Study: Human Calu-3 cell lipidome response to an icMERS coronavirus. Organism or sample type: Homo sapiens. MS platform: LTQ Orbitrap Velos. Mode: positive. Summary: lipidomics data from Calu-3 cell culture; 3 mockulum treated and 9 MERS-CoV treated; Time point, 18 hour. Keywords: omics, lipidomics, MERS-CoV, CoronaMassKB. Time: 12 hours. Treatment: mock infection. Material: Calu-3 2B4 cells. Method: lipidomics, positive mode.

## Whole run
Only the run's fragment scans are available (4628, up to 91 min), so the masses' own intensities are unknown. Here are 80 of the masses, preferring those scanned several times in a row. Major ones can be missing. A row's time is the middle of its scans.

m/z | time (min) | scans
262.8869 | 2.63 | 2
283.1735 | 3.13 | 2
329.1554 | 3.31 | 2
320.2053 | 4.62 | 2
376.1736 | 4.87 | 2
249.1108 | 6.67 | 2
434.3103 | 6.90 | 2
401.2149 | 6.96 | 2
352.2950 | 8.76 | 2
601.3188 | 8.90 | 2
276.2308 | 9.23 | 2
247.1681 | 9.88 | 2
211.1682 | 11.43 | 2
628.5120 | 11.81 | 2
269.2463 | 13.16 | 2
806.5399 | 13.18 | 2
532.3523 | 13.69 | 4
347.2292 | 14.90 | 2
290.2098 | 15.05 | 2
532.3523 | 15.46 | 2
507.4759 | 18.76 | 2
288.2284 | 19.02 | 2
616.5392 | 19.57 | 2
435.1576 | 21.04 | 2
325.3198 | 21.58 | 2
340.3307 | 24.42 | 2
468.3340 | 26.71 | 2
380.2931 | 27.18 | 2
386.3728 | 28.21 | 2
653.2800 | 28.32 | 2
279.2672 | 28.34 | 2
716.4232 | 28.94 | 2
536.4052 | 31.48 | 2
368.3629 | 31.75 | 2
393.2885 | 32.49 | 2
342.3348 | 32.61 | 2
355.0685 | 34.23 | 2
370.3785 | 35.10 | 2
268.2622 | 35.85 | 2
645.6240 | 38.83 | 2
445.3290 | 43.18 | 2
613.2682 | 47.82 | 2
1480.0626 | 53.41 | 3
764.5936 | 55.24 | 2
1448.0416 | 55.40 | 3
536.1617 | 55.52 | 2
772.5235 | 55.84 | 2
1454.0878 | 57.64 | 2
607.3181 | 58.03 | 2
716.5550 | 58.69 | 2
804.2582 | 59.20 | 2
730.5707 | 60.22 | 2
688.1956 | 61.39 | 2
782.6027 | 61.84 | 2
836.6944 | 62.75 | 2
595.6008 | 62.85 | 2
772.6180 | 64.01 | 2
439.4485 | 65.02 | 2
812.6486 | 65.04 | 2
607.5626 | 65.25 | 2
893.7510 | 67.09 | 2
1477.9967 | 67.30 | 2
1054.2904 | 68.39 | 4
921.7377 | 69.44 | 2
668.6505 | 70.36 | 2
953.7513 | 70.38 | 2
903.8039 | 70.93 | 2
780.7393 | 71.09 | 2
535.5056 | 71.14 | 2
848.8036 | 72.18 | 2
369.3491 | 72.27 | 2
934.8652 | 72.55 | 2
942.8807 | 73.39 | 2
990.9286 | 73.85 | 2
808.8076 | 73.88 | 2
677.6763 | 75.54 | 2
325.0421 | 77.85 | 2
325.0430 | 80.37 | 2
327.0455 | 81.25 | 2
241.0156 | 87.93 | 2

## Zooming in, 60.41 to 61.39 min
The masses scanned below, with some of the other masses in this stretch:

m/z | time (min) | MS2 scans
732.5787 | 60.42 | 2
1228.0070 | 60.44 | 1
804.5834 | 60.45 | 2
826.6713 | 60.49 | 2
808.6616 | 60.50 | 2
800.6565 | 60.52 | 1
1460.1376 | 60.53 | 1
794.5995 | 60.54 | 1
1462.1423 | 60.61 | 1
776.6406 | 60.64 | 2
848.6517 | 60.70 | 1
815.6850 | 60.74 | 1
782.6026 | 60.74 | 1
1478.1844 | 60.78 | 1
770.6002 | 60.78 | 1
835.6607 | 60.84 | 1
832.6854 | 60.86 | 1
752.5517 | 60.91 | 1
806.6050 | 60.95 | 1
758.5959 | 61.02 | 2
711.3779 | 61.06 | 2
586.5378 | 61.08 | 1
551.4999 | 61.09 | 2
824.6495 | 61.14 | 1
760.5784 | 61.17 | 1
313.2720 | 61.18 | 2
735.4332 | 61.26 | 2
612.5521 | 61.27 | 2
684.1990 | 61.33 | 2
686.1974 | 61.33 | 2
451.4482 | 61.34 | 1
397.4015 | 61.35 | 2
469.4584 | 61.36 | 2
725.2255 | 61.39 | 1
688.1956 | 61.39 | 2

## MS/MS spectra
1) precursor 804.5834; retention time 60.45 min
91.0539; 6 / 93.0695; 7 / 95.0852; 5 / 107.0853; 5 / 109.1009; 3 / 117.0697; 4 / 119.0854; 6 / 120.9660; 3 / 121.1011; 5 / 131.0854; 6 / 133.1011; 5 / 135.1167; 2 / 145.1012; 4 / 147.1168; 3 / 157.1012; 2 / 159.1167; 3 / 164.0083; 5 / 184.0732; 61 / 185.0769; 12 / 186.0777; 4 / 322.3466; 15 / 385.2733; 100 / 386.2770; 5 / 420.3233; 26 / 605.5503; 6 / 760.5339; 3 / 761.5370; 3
Ion formula C47H83NO7P+; adduct and structure open. (p = 1.00) Likely class: Glycerophospholipids.

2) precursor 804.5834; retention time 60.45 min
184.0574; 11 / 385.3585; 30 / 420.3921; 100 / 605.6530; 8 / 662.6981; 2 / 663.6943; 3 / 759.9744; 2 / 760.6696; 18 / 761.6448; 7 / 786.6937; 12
Ion formula C47H83NO7P+; adduct and structure open. This scan alone may not settle the call.

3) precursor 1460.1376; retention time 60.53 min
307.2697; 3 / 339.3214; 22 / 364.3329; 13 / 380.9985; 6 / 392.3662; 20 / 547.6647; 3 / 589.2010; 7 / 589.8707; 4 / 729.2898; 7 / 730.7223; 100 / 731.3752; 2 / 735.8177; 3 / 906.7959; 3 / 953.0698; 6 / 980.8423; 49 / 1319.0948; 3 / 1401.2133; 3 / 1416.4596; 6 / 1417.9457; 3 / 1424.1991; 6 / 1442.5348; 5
Best ion formula, uncertain: C82H161N2O14P2+. Another ion of the same compound would help confirm this. Some main peaks are unassigned, so the spectrum may be mixed.

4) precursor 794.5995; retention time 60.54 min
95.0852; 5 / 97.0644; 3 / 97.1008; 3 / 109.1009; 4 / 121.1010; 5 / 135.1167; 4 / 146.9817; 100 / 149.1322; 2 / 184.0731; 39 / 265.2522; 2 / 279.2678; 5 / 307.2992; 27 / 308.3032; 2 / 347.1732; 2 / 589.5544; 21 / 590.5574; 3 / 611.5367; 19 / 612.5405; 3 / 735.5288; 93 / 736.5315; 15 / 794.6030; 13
Precursor loses C3H9N to 735.5288. A weak lead: PC O-36:2, C44H86NO7P, [M+Na]+. (p = 0.66)

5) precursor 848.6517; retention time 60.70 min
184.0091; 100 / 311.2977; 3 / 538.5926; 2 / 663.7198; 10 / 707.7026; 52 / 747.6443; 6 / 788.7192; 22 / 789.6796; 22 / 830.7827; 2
Best ion formula, uncertain: C48H91NNaO9+. This scan alone may not settle the call.

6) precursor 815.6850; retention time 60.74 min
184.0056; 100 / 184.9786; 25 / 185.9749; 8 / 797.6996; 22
Best ion formula, uncertain: C47H94N2O6P+. What was isolated is the M+2 isotope of that ion.

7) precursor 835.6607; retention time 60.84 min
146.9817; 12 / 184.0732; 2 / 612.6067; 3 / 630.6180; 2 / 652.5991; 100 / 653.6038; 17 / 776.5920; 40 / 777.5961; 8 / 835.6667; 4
C47H93N2NaO6P+; most likely C47H93N2O6P as [M+Na]+. No structure assigned. (p = 0.96) Likely class: Sphingolipids.

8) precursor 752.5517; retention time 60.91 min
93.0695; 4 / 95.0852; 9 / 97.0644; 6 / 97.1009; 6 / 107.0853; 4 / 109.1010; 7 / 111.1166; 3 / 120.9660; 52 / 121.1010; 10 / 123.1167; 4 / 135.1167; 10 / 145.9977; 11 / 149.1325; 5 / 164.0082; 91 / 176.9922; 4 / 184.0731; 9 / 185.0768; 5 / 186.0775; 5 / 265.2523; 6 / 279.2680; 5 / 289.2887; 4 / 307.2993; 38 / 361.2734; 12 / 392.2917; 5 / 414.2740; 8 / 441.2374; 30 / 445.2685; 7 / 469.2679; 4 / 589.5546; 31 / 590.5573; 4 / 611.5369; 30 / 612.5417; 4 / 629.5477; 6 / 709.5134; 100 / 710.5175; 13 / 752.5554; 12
Ion formula C41H80NNaO7P+; adduct and structure open. (p = 0.92) Likely class: Glycerophospholipids. Another ion of the same compound would help confirm this.

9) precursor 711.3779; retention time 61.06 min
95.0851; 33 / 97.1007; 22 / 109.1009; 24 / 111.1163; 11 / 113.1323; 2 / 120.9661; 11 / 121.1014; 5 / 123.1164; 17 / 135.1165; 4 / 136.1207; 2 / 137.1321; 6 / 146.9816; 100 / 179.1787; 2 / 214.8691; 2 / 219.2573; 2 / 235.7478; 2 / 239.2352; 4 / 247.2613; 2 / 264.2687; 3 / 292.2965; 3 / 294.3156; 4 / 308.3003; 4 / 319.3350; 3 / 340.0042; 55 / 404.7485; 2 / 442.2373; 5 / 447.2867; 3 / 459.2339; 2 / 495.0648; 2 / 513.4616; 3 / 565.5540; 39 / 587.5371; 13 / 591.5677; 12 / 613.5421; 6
Fragments with one fitting formula: 123.1164 C9H15+, 111.1163 C8H15+, 109.1009 C8H13+, 97.1007 C7H13+, 95.0851 C7H11+. No confident formula. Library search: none.

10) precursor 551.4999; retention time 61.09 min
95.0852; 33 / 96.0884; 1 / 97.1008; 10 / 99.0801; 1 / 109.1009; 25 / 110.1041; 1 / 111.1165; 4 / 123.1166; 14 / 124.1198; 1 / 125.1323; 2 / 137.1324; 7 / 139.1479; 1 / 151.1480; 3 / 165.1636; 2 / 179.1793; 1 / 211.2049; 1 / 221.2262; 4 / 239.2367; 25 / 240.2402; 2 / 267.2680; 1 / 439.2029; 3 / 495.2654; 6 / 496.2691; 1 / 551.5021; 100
Ion formula C35H67O4+; adduct and structure open. (p = 1.00) Likely class: Glycerolipids.

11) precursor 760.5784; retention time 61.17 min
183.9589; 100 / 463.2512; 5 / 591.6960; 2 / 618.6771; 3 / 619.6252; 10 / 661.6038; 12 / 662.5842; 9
Best ion formula, uncertain: C42H83NO8P+. This scan alone may not settle the call. Some main peaks are unassigned, so the spectrum may be mixed.

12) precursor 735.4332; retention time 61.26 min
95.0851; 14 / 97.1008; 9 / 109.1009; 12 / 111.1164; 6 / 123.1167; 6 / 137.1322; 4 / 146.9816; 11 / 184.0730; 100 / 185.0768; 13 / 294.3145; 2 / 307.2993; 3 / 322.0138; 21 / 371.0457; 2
Fragments with one fitting formula: 123.1167 C9H15+, 111.1164 C8H15+, 109.1009 C8H13+, 97.1008 C7H13+, 95.0851 C7H11+. No confident formula. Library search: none.

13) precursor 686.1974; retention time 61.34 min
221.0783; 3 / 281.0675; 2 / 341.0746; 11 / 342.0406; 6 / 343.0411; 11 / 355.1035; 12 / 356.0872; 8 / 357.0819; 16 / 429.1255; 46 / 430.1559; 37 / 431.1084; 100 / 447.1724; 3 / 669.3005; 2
Reads as siloxane background ion. This scan alone may not settle the call. (p = 0.93)

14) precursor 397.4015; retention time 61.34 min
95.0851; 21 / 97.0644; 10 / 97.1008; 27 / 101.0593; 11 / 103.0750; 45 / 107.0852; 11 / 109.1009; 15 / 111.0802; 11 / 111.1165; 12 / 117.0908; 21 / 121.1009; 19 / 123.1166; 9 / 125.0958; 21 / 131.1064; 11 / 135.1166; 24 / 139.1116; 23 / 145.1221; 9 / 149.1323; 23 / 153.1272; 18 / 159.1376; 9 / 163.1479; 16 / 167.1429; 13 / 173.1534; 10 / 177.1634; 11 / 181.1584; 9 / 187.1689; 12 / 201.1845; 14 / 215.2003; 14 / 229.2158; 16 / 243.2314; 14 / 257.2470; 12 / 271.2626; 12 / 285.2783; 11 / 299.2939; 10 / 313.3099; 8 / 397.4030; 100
Best ion formula, uncertain: C26H53O2+. (p = 0.85) Likely class: Fatty Acyls.

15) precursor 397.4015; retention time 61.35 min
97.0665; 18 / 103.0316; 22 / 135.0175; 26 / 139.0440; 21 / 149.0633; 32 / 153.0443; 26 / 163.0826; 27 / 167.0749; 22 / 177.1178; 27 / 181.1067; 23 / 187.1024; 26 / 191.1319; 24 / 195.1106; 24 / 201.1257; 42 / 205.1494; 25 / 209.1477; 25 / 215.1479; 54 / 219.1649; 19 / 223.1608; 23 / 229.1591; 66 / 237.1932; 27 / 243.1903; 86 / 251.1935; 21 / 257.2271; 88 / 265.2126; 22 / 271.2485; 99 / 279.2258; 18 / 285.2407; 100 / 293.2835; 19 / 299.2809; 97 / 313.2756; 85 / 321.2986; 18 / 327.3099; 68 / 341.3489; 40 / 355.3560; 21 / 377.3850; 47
Precursor loses C3H6 to 355.3560. Best ion formula, uncertain: C26H53O2+. Some main peaks are unassigned, so the spectrum may be mixed.

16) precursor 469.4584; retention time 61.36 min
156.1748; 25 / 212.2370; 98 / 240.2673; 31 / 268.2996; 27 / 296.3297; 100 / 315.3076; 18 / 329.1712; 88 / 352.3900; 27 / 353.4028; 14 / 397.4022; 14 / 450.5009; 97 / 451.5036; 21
Best ion formula, uncertain: C30H61O3+. This scan alone may not settle the call.

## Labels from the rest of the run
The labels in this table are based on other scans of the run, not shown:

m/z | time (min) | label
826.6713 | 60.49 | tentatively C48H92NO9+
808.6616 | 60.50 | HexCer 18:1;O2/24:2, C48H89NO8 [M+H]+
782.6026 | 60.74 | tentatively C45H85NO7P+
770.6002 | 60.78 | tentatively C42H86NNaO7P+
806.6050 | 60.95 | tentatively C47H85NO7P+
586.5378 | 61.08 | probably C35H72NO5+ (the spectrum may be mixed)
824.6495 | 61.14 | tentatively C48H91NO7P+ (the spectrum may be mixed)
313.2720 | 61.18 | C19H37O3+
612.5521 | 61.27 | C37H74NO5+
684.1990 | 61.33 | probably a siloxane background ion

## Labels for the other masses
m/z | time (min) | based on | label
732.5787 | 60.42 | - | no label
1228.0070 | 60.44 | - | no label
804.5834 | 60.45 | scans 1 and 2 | C47H83NO7P+
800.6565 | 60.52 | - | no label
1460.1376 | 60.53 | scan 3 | tentatively C82H161N2O14P2+ (the spectrum may be mixed)
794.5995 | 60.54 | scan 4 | tentatively PC O-36:2, C44H86NO7P [M+Na]+
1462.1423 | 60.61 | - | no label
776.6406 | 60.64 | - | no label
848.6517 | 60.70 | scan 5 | tentatively C48H91NNaO9+
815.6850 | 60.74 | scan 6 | perhaps an isotope peak of C47H94N2O6P+
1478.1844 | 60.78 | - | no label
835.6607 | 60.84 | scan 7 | probably C47H93N2O6P [M+Na]+
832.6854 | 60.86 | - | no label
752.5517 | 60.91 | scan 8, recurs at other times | probably C41H80NNaO7P+ (perhaps background, or a peak's tail)
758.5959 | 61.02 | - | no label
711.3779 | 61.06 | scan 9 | no label
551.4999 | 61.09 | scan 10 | C35H67O4+
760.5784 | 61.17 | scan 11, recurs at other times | tentatively C42H83NO8P+ (the spectrum may be mixed) (perhaps background, or a peak's tail)
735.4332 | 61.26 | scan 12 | no label
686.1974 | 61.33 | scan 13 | probably a siloxane background ion
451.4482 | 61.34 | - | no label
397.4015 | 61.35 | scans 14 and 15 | tentatively C26H53O2+
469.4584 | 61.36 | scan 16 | tentatively C30H61O3+
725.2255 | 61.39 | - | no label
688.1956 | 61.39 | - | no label